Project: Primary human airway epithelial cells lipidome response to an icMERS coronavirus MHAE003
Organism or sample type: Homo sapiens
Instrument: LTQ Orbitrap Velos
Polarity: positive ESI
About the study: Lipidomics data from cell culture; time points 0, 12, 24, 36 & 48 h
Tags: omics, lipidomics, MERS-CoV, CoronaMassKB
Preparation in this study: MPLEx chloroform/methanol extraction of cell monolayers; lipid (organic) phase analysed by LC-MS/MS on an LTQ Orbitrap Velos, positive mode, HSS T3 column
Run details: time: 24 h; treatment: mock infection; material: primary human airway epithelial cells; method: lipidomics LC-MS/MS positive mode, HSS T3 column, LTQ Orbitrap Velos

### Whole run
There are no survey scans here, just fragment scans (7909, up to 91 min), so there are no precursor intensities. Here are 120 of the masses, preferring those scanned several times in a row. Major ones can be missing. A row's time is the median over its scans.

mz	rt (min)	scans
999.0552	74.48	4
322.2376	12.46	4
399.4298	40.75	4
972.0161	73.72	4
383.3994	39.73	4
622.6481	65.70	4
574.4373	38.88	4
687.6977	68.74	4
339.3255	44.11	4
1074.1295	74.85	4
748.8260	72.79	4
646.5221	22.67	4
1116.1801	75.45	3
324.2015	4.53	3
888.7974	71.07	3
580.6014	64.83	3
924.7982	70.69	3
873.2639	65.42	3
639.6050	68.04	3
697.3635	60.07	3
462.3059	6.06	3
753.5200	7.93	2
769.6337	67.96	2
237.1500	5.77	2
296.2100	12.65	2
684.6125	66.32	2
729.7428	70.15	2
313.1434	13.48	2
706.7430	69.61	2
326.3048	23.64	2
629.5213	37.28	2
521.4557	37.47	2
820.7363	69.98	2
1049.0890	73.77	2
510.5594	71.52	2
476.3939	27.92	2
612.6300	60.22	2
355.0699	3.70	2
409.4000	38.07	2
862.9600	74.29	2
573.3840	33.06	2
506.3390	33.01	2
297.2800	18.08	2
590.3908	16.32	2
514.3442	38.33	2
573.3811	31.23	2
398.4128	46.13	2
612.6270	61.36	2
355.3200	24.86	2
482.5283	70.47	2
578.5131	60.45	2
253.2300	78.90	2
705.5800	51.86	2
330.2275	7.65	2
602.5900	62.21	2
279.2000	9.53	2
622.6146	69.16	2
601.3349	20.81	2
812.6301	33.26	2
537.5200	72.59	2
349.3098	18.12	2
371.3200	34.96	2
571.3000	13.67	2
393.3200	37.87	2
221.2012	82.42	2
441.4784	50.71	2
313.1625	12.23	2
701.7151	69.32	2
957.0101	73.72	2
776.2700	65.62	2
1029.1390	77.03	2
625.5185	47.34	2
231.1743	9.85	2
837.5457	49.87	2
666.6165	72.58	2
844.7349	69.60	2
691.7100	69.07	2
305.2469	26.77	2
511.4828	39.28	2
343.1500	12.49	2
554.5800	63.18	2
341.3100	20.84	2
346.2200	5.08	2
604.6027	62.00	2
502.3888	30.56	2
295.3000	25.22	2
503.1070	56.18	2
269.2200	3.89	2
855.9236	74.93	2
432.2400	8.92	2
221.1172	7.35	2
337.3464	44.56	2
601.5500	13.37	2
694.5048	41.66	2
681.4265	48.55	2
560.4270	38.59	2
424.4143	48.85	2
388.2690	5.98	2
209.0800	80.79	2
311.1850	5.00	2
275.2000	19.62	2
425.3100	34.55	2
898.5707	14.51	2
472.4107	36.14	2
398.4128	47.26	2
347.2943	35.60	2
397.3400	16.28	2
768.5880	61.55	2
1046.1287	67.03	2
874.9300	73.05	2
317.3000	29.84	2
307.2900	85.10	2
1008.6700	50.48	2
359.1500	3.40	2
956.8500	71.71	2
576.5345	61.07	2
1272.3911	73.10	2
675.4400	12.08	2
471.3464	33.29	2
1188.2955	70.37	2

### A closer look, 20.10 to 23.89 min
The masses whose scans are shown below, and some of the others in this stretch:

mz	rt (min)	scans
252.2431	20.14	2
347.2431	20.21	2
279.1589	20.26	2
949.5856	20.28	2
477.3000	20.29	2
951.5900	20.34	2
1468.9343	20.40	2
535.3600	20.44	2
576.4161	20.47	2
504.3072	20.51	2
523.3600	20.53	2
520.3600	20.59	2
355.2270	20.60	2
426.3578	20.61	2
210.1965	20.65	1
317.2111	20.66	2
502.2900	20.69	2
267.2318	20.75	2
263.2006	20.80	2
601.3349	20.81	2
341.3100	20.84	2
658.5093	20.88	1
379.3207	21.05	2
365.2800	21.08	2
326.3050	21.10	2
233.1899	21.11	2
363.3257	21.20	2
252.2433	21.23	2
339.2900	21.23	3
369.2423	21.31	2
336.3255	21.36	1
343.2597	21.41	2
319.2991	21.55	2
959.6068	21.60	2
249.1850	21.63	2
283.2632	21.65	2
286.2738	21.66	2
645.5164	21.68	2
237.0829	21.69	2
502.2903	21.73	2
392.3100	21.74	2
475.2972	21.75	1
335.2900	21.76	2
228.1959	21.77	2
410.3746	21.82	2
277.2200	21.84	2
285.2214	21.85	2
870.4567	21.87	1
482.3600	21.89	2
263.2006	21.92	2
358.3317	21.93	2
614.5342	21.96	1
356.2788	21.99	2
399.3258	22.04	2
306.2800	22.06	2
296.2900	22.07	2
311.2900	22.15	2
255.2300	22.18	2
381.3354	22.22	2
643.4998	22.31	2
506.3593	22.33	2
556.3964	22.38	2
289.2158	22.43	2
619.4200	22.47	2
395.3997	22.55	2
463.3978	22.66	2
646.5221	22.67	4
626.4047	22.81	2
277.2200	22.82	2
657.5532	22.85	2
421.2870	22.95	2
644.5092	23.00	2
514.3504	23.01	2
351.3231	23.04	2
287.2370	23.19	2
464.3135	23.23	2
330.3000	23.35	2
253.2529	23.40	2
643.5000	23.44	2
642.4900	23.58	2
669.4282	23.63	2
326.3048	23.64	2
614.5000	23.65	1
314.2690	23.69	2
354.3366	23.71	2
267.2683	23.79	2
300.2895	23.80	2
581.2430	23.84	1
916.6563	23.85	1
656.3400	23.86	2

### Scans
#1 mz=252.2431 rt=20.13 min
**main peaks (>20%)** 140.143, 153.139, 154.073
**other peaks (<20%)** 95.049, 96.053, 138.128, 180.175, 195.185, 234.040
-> Ion C15H30N3+, likely [M+H]+ of C15H29N3; structure open.
Peaks:
- 138.128 C9H16N+
- 140.143 C9H18N+
- 153.139 C9H17N2+
- 180.175 C12H22N+
- 195.185 C12H23N2+

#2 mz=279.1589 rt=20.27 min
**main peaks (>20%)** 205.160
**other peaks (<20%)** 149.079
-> Ion formula C16H23O4+; adduct and structure open.
Peaks:
- 205.160 C14H21O+

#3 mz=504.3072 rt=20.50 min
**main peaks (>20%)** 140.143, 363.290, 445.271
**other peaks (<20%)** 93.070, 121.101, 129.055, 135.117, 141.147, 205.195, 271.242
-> Level 3: LPE 20:3 | C25H46NO7P | [M+H]+. The chain is known only by its carbons and double bonds.
Peaks:
- 93.070 C7H9+
- 121.101 C9H13+
- 129.055 C6H9O3+
- 135.117 C10H15+
- 140.143 C9H18N+
- 205.195 C15H25+
- 271.242 C20H31+
- 363.290 C23H39O3+
- 445.271 C23H42O6P+

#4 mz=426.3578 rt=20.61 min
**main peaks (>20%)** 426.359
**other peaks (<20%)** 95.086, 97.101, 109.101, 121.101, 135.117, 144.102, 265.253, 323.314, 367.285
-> Ion formula C25H48NO4+; adduct and structure open. Class: Fatty Acyls.
Peaks:
- 95.086 C7H11+
- 97.101 C7H13+
- 109.101 C8H13+
- 121.101 C9H13+
- 135.117 C10H15+
- 144.102 C7H14NO2+
- 265.253 C18H33O+
- 367.285 C22H39O4+
- 426.359 C25H48NO4+ (precursor)

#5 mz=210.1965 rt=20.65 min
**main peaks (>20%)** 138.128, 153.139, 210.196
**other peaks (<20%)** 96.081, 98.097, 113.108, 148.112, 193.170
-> Ion C12H24N3+, likely [M+H]+ of C12H23N3; structure open.
Peaks:
- 96.081 C6H10N+
- 98.097 C6H12N+
- 113.108 C6H13N2+
- 138.128 C9H16N+
- 153.139 C9H17N2+
- 193.170 C12H21N2+
- 210.196 C12H24N3+ (precursor)

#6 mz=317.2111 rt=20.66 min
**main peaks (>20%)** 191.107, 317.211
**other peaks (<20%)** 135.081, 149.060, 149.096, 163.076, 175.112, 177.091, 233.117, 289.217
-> Ion formula C20H29O3+; adduct and structure open.
Peaks:
- 135.081 C9H11O+
- 149.060 C9H9O2+
- 149.096 C10H13O+
- 163.076 C10H11O2+
- 175.112 C12H15O+
- 177.091 C11H13O2+
- 191.107 C12H15O2+
- 233.117 C14H17O3+
- 289.217 C19H29O2+
- 317.211 C20H29O3+ (precursor)

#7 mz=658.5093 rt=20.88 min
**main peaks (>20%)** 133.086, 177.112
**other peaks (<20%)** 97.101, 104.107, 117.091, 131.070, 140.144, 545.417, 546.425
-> Ion C33H72NO11+, likely [M+NH4]+ of C33H68O11; structure open. Class: Organooxygen compounds.
Peaks:
- 97.101 C7H13+
- 117.091 C6H13O2+
- 131.070 C6H11O3+
- 133.086 C6H13O3+
- 177.112 C8H17O4+
Possible structures for C33H68O11 [M+NH4]+ (probability):
- CC(C)CCCCCCCCCCOCCOCCOCCOCCOCCOCCOCCOCCOCCOCCO (24%)
- C13-Alcohol-10-ethoxylate, CCCCCCCCCCCCCOCCOCCOCCOCCOCCOCCOCCOCCOCCOCCO (20%)
- none of these (56%)

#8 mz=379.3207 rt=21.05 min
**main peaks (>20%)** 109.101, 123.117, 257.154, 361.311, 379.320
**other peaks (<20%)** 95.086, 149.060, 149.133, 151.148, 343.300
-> Ion formula C24H43O3+; adduct and structure open.
Peaks:
- 95.086 C7H11+
- 109.101 C8H13+
- 123.117 C9H15+
- 149.060 C9H9O2+
- 149.133 C11H17+
- 151.148 C11H19+
- 343.300 C24H39O+
- 361.311 C24H41O2+
- 379.320 C24H43O3+ (precursor)

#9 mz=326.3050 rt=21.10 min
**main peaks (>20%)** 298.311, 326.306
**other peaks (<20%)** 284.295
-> Ion formula C20H40NO2+; adduct and structure open.
Peaks:
- 284.295 C18H38NO+
- 298.311 C19H40NO+
- 326.306 C20H40NO2+ (precursor)

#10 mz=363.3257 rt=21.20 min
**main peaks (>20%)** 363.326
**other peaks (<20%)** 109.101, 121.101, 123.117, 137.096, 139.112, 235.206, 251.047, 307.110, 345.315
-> Tentative composition C24H43O2+.
Peaks:
- 109.101 C8H13+
- 121.101 C9H13+
- 123.117 C9H15+
- 137.096 C9H13O+
- 139.112 C9H15O+
- 235.206 C16H27O+
- 345.315 C24H41O+
- 363.326 C24H43O2+ (precursor)

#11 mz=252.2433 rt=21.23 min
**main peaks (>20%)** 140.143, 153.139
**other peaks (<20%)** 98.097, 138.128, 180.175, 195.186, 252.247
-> Ion C15H30N3+, likely [M+H]+ of C15H29N3; structure open.
Peaks:
- 98.097 C6H12N+
- 138.128 C9H16N+
- 140.143 C9H18N+
- 153.139 C9H17N2+
- 180.175 C12H22N+
- 195.186 C12H23N2+

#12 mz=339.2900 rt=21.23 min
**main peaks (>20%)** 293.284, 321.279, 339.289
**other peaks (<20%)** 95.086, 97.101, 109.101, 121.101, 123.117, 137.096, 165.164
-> Ion formula C21H39O3+; adduct and structure open.
Peaks:
- 95.086 C7H11+
- 97.101 C7H13+
- 109.101 C8H13+
- 121.101 C9H13+
- 123.117 C9H15+
- 137.096 C9H13O+
- 165.164 C12H21+
- 293.284 C20H37O+
- 321.279 C21H37O2+
- 339.289 C21H39O3+ (precursor)

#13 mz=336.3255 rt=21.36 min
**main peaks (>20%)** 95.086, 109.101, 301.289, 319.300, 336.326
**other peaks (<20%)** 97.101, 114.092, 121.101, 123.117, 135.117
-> Ion formula C22H42NO+; adduct and structure open.
Peaks:
- 95.086 C7H11+
- 97.101 C7H13+
- 109.101 C8H13+
- 114.092 C6H12NO+
- 121.101 C9H13+
- 123.117 C9H15+
- 135.117 C10H15+
- 301.289 C22H37+
- 319.300 C22H39O+
- 336.326 C22H42NO+ (precursor)

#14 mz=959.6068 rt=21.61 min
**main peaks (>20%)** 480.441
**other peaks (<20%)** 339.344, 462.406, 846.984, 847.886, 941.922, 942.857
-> A weak lead: LPE 18:1, C23H46NO7P, [2M+H]+. Another ion of the same compound would help confirm this.
Peaks:
- 462.406 C26H57NO3P+
- 480.441 C30H58NO3+

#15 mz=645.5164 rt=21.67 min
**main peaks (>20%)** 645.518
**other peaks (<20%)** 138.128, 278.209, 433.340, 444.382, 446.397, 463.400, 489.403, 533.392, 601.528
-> Losses from the precursor: CO2 to 601.528. By mass alone: 138.128 C9H16N+.

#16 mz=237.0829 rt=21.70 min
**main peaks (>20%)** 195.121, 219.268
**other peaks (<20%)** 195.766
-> Reads as inorganic or metal-containing ion. This scan alone may not settle the call.

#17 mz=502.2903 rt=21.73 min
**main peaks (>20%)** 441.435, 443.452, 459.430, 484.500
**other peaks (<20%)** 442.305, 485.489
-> Ion formula C23H46NNaO7P+; adduct and structure open. This scan alone may not settle the call. Much of the strong signal is not assigned to this ion.

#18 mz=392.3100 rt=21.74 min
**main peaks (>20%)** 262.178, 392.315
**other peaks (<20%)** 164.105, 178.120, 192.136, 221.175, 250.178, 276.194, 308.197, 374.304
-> Tentative formulas, best first: C19H42N3O5+ 0.10.

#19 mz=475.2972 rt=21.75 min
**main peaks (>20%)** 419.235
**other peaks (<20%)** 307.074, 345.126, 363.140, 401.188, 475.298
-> [M+H]+ of C28H43O4P; best candidate, uncertain: bis(2,4-ditert-butylphenyl) hydrogen phosphate, CC(C)(C)c1ccc(OP(=O)(O)Oc2ccc(C(C)(C)C)cc2C(C)(C)C)c(C(C)(C)C)c1. This scan alone may not settle the call.
Peaks:
- 419.235 C24H36O4P+
- 475.298 C28H44O4P+ (precursor)
Possible structures for C28H43O4P [M+H]+ (probability):
- bis(2,4-ditert-butylphenyl) hydrogen phosphate, CC(C)(C)c1ccc(OP(=O)(O)Oc2ccc(C(C)(C)C)cc2C(C)(C)C)c(C(C)(C)C)c1 (63%)
- none of these (37%)

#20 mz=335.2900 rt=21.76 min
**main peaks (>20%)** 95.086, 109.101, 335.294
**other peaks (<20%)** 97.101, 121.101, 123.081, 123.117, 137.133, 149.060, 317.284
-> By mass alone: 123.117 C9H15+, 121.101 C9H13+, 109.101 C8H13+, 97.101 C7H13+, 95.086 C7H11+.

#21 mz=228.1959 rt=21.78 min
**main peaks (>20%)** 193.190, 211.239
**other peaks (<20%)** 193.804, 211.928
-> Tentative composition C13H26NO2+. Much of the strong signal is not assigned to this ion.

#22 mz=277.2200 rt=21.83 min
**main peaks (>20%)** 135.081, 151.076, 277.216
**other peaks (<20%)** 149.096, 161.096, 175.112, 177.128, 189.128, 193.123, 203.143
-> Not annotated.

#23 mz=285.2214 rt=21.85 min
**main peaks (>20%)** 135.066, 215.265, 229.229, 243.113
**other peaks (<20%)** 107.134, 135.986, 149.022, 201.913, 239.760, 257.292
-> Ion formula C20H29O+; adduct and structure open. This scan alone may not settle the call. Much of the strong signal is not assigned to this ion.

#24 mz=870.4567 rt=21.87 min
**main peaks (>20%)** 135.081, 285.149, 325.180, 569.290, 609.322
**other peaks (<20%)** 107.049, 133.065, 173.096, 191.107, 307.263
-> Ion C54H64NO9+, likely [M+NH4]+ of C54H60O9; structure open. Class: Benzene and substituted derivatives.
Peaks:
- 107.049 C7H7O+
- 133.065 C9H9O+
- 135.081 C9H11O+
- 173.096 C12H13O+
- 191.107 C12H15O2+
- 285.149 C18H21O3+
- 307.263 C20H35O2+
- 325.180 C21H25O3+
- 569.290 C36H41O6+
- 609.322 C39H45O6+
Possible structures for C54H60O9 [M+NH4]+ (probability):
- CC1(C)c2ccc(cc2)OCC(O)COc2ccc(cc2)C(C)(C)c2ccc(cc2)OCC(O)COc2ccc(cc2)C(C)(C)c2ccc(cc2)OCC(O)COc2ccc1cc2 (16%)
- CC(C)(c1ccc(O)cc1)c1ccc(OCC(O)COc2ccc(C(C)(C)c3ccc(OCC(O)COc4ccc(C(C)(C)c5ccc(OCC6CO6)cc5)cc4)cc3)cc2)cc1 (in silico) (6%)
- C=C(C)c1ccccc1OCC(O)COc1ccc(C(C)(C)c2ccc(OCC(O)COc3ccc(C(C)(C)c4ccc(OCC(O)COc5ccccc5)cc4)cc3)cc2)cc1 (in silico) (3%)
- none of these (75%)

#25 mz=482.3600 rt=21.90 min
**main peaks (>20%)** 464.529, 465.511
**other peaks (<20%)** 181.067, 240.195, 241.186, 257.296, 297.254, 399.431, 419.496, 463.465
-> Ion formula C24H53NO6P+; adduct and structure open. This scan alone may not settle the call.

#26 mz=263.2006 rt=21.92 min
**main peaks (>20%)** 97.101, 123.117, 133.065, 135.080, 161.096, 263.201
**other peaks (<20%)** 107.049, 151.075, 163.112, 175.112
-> Ion C17H27O2+, likely [M+H]+ of C17H26O2; structure open.
Peaks:
- 97.101 C7H13+
- 107.049 C7H7O+
- 123.117 C9H15+
- 133.065 C9H9O+
- 135.080 C9H11O+
- 151.075 C9H11O2+
- 161.096 C11H13O+
- 163.112 C11H15O+
- 175.112 C12H15O+
- 263.201 C17H27O2+ (precursor)

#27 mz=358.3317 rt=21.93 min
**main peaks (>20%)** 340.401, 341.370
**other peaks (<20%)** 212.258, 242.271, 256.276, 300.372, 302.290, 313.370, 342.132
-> Ion formula C21H44NO3+; adduct and structure open. This scan alone may not settle the call. Much of the strong signal is not assigned to this ion.

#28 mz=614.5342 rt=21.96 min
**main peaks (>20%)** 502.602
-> Reads as inorganic or metal-containing ion. This scan alone may not settle the call.

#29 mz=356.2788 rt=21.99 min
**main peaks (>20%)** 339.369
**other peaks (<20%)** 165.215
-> Tentative composition C20H38NO4+. Much of the strong signal is not assigned to this ion.

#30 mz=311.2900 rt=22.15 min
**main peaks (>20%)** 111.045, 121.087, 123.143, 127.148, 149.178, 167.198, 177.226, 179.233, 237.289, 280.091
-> Losses from the precursor: C2H2O3 to 237.289. By mass alone: 111.045 C6H7O2+.

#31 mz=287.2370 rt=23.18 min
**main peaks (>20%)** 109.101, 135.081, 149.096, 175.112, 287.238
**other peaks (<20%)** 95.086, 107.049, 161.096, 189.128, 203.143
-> Ion C20H31O+, likely [M+H]+ of C20H30O; structure open.
Peaks:
- 95.086 C7H11+
- 107.049 C7H7O+
- 109.101 C8H13+
- 135.081 C9H11O+
- 149.096 C10H13O+
- 161.096 C11H13O+
- 175.112 C12H15O+
- 189.128 C13H17O+
- 203.143 C14H19O+
- 287.238 C20H31O+ (precursor)

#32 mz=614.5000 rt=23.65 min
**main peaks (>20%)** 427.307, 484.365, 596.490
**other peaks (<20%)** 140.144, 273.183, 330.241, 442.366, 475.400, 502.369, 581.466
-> Formula only (level 4): C35H67NO7, [M+H]+.
Peaks:
- 140.144 C9H18N+
- 427.307 C24H43O6+
- 475.400 C27H55O6+
- 484.365 C27H50NO6+
- 581.466 C34H63NO6+•
- 596.490 C35H66NO6+

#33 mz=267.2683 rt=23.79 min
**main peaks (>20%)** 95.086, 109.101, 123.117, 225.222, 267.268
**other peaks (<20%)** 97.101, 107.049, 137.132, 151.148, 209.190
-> Tentative composition C18H35O+.
Peaks:
- 95.086 C7H11+
- 97.101 C7H13+
- 109.101 C8H13+
- 123.117 C9H15+
- 137.132 C10H17+
- 151.148 C11H19+
- 209.190 C14H25O+
- 225.222 C15H29O+
- 267.268 C18H35O+ (precursor)

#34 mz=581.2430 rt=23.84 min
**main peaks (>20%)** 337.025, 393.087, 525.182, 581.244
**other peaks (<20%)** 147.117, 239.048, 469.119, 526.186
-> Losses from the precursor: C4H8 to 525.182. By mass alone: 147.117 C11H15+.

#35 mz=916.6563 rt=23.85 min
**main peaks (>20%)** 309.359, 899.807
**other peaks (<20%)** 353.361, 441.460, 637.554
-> Tentative composition C46H94NO16+. This scan alone may not settle the call. Much of the strong signal is not assigned to this ion.

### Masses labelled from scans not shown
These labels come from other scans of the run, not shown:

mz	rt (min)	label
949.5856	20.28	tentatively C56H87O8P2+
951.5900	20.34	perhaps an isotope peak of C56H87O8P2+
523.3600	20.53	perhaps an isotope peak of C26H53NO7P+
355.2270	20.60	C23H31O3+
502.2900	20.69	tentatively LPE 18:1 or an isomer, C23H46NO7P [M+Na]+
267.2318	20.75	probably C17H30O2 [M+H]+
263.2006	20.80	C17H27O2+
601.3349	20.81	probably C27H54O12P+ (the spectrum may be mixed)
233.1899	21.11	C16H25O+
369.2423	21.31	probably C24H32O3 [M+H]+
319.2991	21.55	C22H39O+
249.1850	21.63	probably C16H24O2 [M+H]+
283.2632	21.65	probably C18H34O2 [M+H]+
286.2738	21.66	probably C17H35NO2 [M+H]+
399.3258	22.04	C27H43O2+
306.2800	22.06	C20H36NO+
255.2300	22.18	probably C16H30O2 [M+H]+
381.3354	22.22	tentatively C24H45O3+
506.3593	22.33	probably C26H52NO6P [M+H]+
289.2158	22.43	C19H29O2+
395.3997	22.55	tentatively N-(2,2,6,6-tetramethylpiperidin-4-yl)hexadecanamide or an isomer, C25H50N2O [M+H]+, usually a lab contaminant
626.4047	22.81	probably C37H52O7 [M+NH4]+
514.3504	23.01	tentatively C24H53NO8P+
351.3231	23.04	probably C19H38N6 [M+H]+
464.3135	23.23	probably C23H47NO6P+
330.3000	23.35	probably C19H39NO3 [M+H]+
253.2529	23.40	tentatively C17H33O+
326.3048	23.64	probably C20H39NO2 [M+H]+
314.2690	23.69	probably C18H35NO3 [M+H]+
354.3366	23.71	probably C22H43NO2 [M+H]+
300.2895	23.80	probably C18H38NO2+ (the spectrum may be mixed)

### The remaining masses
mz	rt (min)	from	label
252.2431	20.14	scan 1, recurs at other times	probably C15H29N3 [M+H]+ (perhaps background, or a peak's tail)
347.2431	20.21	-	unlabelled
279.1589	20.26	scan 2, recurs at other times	C16H23O4+ (perhaps background, or a peak's tail)
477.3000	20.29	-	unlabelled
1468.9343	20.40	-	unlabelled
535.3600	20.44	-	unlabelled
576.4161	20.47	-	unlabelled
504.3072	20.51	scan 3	LPE 20:3, C25H46NO7P [M+H]+
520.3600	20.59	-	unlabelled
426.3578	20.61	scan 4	C25H48NO4+
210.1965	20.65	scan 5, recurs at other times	probably C12H23N3 [M+H]+ (perhaps background, or a peak's tail)
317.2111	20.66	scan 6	C20H29O3+
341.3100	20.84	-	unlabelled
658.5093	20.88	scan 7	probably C33H68O11 [M+NH4]+
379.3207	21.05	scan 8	C24H43O3+
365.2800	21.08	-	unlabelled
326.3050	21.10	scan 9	C20H40NO2+
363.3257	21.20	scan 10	tentatively C24H43O2+
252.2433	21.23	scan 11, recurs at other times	probably C15H29N3 [M+H]+ (perhaps background, or a peak's tail)
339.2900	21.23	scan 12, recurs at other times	C21H39O3+ (perhaps background, or a peak's tail)
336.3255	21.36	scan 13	C22H42NO+
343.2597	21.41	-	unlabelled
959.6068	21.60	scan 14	tentatively LPE 18:1, C23H46NO7P [2M+H]+
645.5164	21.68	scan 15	unlabelled
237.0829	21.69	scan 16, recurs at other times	probably an inorganic or metal-containing ion (perhaps background, or a peak's tail)
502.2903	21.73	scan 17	probably C23H46NNaO7P+ (the spectrum may be mixed)
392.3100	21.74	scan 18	unlabelled
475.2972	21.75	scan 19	tentatively bis(2,4-ditert-butylphenyl) hydrogen phosphate, C28H43O4P [M+H]+, usually a lab contaminant
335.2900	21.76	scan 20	unlabelled
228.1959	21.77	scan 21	tentatively C13H26NO2+ (the spectrum may be mixed)
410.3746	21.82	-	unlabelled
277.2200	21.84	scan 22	unlabelled
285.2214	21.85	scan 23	probably C20H29O+ (the spectrum may be mixed)
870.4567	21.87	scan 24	probably C54H60O9 [M+NH4]+
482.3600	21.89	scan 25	probably C24H53NO6P+
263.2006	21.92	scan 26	probably C17H26O2 [M+H]+
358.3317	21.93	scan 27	probably C21H44NO3+ (the spectrum may be mixed)
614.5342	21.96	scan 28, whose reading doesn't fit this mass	unlabelled
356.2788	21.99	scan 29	tentatively C20H38NO4+ (the spectrum may be mixed)
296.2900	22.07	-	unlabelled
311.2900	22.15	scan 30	unlabelled
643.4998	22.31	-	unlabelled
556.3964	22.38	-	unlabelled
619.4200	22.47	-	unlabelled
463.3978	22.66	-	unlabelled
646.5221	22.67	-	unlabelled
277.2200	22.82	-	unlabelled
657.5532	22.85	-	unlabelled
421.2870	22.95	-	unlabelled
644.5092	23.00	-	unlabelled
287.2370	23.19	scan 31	probably C20H30O [M+H]+
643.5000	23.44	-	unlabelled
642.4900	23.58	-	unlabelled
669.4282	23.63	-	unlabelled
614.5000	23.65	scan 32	probably C35H67NO7 [M+H]+
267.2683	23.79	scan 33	tentatively C18H35O+
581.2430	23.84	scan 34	unlabelled
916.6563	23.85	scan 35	tentatively C46H94NO16+ (the spectrum may be mixed)
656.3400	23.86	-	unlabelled